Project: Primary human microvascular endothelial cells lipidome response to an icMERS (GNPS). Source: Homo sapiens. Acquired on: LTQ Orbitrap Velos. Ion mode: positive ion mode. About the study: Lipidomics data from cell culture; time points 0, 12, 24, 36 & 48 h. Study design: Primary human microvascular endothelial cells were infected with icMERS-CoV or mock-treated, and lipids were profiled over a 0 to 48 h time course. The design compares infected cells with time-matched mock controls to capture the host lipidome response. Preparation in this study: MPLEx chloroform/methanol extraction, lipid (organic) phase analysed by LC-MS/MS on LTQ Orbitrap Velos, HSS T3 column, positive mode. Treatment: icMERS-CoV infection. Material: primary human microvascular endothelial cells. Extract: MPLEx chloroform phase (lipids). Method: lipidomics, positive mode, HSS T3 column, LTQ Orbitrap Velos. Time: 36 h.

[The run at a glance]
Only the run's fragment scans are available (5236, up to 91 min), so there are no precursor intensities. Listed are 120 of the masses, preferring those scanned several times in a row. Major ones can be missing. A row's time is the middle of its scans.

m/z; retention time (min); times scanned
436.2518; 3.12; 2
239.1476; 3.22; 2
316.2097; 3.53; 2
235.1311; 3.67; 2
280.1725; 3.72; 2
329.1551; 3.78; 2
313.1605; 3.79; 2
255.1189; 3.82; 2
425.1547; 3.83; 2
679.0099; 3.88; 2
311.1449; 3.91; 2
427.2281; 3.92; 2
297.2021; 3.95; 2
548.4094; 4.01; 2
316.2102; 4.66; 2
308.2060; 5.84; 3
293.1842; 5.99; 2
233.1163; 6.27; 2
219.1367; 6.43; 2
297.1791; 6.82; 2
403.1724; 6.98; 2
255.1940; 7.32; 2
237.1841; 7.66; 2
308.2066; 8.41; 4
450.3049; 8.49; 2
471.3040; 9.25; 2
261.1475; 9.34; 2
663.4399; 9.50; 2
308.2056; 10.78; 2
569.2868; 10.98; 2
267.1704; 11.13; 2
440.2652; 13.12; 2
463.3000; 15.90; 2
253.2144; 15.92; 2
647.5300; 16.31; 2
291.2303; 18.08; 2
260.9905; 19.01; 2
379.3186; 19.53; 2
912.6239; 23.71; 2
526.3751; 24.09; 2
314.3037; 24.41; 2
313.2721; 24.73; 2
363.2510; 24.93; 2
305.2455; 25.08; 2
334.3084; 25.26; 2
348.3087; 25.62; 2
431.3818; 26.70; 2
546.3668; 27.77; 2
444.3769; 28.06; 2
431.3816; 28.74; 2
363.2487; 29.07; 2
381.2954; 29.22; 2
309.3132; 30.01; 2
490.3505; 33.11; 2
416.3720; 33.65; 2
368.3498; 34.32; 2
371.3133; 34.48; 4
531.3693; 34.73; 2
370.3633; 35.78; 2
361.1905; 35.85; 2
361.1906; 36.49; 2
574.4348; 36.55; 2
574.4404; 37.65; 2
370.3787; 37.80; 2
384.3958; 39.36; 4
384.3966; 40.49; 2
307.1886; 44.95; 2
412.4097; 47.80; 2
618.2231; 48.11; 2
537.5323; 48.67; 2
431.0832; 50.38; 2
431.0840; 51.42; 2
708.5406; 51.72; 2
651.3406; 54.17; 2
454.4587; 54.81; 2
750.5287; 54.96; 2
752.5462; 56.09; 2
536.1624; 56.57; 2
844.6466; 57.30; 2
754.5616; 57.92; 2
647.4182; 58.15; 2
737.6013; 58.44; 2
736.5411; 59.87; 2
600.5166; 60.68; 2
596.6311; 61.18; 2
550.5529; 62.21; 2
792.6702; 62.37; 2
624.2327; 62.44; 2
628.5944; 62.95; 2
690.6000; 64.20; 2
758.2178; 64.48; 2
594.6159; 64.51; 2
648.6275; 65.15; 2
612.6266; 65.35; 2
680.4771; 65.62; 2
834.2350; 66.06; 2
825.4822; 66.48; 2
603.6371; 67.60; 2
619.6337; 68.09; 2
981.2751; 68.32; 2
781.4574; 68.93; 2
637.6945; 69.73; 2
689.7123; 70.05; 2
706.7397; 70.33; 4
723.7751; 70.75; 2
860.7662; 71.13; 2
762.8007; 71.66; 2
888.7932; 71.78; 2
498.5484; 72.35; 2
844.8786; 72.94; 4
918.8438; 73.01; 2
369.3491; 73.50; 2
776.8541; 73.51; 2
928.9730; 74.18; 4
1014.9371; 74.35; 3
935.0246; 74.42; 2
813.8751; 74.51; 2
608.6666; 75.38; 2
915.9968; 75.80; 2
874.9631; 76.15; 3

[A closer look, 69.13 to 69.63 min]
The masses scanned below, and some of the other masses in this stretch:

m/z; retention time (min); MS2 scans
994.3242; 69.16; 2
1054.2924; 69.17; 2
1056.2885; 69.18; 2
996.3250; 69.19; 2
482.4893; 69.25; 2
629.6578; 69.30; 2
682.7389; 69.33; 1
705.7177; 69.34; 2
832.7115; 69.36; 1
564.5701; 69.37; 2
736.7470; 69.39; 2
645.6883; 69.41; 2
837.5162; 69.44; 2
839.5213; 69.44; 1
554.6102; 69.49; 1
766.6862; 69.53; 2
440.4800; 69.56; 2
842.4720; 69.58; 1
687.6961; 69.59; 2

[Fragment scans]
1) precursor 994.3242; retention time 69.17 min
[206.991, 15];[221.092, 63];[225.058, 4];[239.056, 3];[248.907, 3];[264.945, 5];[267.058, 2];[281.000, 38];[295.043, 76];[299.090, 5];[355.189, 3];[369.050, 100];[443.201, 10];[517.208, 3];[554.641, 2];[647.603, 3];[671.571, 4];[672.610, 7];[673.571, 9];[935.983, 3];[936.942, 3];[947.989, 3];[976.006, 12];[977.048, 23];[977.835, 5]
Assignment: Reads as siloxane background ion. This scan alone may not settle the call.

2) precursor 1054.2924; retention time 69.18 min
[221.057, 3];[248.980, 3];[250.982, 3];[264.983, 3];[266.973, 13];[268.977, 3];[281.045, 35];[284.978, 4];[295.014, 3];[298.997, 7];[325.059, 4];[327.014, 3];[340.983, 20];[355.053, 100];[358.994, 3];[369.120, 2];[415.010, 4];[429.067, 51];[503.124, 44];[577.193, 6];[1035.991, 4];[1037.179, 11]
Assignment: Reads as siloxane background ion. This scan alone may not settle the call.

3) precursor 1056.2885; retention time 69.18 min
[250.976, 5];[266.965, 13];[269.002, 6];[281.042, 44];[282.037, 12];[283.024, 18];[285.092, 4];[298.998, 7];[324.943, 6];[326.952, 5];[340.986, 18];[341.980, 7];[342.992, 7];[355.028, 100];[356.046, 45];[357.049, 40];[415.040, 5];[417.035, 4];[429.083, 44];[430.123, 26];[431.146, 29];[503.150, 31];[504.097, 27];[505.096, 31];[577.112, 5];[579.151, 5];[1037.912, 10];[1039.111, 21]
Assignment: Reads as siloxane background ion. This scan alone may not settle the call.

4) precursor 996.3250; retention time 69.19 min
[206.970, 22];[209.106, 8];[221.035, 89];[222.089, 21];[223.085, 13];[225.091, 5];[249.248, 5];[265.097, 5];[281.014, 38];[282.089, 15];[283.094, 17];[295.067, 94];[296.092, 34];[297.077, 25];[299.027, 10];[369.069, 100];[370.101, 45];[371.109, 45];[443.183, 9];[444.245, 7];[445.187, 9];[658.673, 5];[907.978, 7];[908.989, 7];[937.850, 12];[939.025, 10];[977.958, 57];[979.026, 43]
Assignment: Reads as siloxane background ion. This scan alone may not settle the call.

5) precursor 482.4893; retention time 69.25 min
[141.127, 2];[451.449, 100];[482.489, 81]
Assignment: Composition C31H64NO2+; not identified further.
Annotated peaks: 451.449 C30H59O2+ (loss of CH5N); 482.489 C31H64NO2+ precursor

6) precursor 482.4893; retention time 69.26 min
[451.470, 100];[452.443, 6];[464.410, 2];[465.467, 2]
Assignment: Composition C31H64NO2+; not identified further. This scan alone may not settle the call. Some main peaks are unassigned, so the spectrum may be mixed.

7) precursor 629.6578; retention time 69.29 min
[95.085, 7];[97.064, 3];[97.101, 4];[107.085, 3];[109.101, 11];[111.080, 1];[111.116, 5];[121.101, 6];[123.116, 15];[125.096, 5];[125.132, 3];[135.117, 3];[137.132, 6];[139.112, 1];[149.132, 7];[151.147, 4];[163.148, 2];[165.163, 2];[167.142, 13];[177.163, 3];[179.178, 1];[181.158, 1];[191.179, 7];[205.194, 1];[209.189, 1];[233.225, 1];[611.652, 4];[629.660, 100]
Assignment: Best ion formula, uncertain: C44H85O+.
Annotated peaks: 95.085 C7H11+; 97.064 C6H9O+; 97.101 C7H13+; 107.085 C8H11+; 109.101 C8H13+; 111.080 C7H11O+; 111.116 C8H15+; 121.101 C9H13+; 123.116 C9H15+; 125.096 C8H13O+; 125.132 C9H17+; 135.117 C10H15+; 137.132 C10H17+; 139.112 C9H15O+; 149.132 C11H17+; 151.147 C11H19+; 163.148 C12H19+; 165.163 C12H21+; 167.142 C11H19O+; 177.163 C13H21+; 179.178 C13H23+; 181.158 C12H21O+; 191.179 C14H23+; 205.194 C15H25+; 209.189 C14H25O+; 233.225 C17H29+; 629.660 C44H85O+ precursor

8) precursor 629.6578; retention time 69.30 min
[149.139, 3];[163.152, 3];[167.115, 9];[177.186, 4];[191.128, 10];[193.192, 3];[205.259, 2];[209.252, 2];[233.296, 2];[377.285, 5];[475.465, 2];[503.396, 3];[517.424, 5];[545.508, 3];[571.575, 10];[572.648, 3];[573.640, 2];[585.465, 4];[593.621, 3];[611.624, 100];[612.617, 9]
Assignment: Best ion formula, uncertain: C44H85O+. This scan alone may not settle the call.

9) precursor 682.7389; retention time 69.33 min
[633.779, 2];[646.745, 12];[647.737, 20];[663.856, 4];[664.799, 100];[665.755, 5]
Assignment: Reads as inorganic or metal-containing ion.

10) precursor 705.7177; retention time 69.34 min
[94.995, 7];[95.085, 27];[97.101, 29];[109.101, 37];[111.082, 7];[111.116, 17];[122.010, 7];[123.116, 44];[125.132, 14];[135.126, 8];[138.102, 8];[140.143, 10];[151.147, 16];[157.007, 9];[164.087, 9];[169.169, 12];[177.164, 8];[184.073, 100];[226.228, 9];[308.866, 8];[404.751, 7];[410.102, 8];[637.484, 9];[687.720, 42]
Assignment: Fragments with one fitting formula: 169.169 C10H21N2+, 151.147 C11H19+, 140.143 C9H18N+, 125.132 C9H17+, 123.116 C9H15+, 111.116 C8H15+, 109.101 C8H13+, 97.101 C7H13+, 95.085 C7H11+.

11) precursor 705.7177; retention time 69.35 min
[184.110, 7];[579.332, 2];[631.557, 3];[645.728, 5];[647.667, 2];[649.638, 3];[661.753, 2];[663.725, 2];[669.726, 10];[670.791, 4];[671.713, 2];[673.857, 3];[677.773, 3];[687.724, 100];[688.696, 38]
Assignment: Best ion formula, uncertain: C46H93N2O2+.

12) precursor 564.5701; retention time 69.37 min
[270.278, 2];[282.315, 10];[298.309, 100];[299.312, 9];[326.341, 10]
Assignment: Composition C37H74NO2+; not identified further.
Annotated peaks: 282.315 C19H40N+; 298.309 C19H40NO+; 326.341 C21H44NO+

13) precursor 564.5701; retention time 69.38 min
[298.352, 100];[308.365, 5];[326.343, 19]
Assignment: Best ion formula, uncertain: C37H74NO2+. This scan alone may not settle the call. Some main peaks are unassigned, so the spectrum may be mixed.

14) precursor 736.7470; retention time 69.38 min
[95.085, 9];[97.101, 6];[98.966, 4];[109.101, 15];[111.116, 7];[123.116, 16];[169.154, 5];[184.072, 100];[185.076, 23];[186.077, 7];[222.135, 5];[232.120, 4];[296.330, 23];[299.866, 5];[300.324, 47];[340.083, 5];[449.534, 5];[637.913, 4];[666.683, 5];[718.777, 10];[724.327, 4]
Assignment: Fragments with one fitting formula: 123.116 C9H15+, 111.116 C8H15+, 109.101 C8H13+, 97.101 C7H13+, 95.085 C7H11+.

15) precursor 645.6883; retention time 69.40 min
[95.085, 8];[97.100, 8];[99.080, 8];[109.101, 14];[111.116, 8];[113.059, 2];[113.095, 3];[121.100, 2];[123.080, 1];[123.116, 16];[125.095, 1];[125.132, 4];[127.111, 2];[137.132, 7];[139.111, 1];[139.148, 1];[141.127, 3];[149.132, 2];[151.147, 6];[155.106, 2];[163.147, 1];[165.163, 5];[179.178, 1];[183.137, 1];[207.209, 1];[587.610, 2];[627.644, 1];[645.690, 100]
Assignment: Best ion formula, uncertain: C45H89O+.
Annotated peaks: 95.085 C7H11+; 97.100 C7H13+; 99.080 C6H11O+; 109.101 C8H13+; 111.116 C8H15+; 113.095 C7H13O+; 121.100 C9H13+; 123.116 C9H15+; 125.095 C8H13O+; 125.132 C9H17+; 127.111 C8H15O+; 137.132 C10H17+; 139.111 C9H15O+; 139.148 C10H19+; 141.127 C9H17O+; 149.132 C11H17+; 151.147 C11H19+; 163.147 C12H19+; 165.163 C12H21+; 179.178 C13H23+; 207.209 C15H27+; 587.610 C41H79O+ (loss of C4H10); 645.690 C45H89O+ precursor

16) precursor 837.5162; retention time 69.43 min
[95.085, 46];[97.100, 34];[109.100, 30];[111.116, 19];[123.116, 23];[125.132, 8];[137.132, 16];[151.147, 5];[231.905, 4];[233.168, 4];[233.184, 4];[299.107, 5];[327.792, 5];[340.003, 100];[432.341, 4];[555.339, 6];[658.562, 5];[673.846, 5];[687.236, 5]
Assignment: Fragments with one fitting formula: 151.147 C11H19+, 137.132 C10H17+, 125.132 C9H17+, 123.116 C9H15+, 111.116 C8H15+, 109.100 C8H13+, 97.100 C7H13+, 95.085 C7H11+.

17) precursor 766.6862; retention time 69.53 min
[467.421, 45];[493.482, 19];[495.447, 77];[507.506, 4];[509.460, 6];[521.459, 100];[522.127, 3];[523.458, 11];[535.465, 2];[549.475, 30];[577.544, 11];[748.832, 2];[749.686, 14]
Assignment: Best ion formula, uncertain: C47H92NO6+. This scan alone may not settle the call.

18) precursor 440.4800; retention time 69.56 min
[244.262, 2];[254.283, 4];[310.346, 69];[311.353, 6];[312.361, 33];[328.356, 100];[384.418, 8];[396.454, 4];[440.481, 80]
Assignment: Composition C29H62NO+; not identified further.
Annotated peaks: 310.346 C21H44N+ (loss of C8H18O); 312.361 C21H46N+ (loss of C8H16O); 328.356 C21H46NO+ (loss of C8H16); 384.418 C25H54NO+ (loss of C4H8); 440.481 C29H62NO+ precursor

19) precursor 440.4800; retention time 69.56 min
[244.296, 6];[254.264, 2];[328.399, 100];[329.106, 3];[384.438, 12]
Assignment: Best ion formula, uncertain: C29H62NO+. Some main peaks are unassigned, so the spectrum may be mixed.

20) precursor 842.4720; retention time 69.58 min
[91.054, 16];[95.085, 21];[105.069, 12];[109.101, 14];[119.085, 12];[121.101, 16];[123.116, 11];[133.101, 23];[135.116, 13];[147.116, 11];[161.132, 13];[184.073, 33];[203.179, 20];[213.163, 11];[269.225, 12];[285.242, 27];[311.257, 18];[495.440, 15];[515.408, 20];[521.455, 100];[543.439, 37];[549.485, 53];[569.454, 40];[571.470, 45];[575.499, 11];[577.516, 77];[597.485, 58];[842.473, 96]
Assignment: Fragments with one fitting formula: 161.132 C12H17+, 147.116 C11H15+, 135.116 C10H15+, 133.101 C10H13+, 123.116 C9H15+, 121.101 C9H13+, 119.085 C9H11+, 109.101 C8H13+, 105.069 C8H9+, 95.085 C7H11+, 91.054 C7H7+. Often a marker: 91.054 (benzyl or tropylium); isomers are possible.

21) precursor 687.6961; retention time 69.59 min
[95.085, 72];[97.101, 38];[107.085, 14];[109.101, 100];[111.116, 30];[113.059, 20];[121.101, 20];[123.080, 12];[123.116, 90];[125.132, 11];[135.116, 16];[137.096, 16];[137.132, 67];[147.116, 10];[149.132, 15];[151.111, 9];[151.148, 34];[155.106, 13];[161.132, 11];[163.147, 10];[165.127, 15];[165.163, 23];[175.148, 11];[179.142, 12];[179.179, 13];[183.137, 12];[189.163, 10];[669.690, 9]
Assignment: Tentative formulas, best first: C47H91O2+ 0.86. Assuming C47H91O2+: fragment formulas: 669.690 C47H89O+, 189.163 C14H21+, 183.137 C11H19O2+, 179.179 C13H23+, 179.142 C12H19O+, 175.148 C13H19+, 165.163 C12H21+, 165.127 C11H17O+, 163.147 C12H19+, 161.132 C12H17+, 155.106 C9H15O2+, 151.148 C11H19+, 151.111 C10H15O+, 149.132 C11H17+, 147.116 C11H15+, 137.132 C10H17+, 137.096 C9H13O+, 135.116 C10H15+, 125.132 C9H17+, 123.116 C9H15+, 123.080 C8H11O+, 121.101 C9H13+, 113.059 C6H9O2+, 111.116 C8H15+, 109.101 C8H13+, 107.085 C8H11+, 97.101 C7H13+, 95.085 C7H11+.

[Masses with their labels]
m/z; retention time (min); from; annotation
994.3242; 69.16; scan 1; probably a siloxane background ion
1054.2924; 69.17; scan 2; probably a siloxane background ion
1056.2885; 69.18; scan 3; probably a siloxane background ion
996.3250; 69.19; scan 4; probably a siloxane background ion
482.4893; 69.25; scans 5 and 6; C31H64NO2+
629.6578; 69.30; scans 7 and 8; tentatively C44H85O+
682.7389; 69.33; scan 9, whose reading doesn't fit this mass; unknown
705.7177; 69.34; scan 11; tentatively C46H93N2O2+
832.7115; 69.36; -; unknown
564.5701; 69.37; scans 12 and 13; C37H74NO2+
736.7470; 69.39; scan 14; unknown
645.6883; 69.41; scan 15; tentatively C45H89O+
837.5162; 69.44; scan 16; unknown
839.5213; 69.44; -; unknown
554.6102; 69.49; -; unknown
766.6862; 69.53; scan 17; tentatively C47H92NO6+
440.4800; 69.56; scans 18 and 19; C29H62NO+
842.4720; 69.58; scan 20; unknown
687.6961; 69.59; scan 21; unknown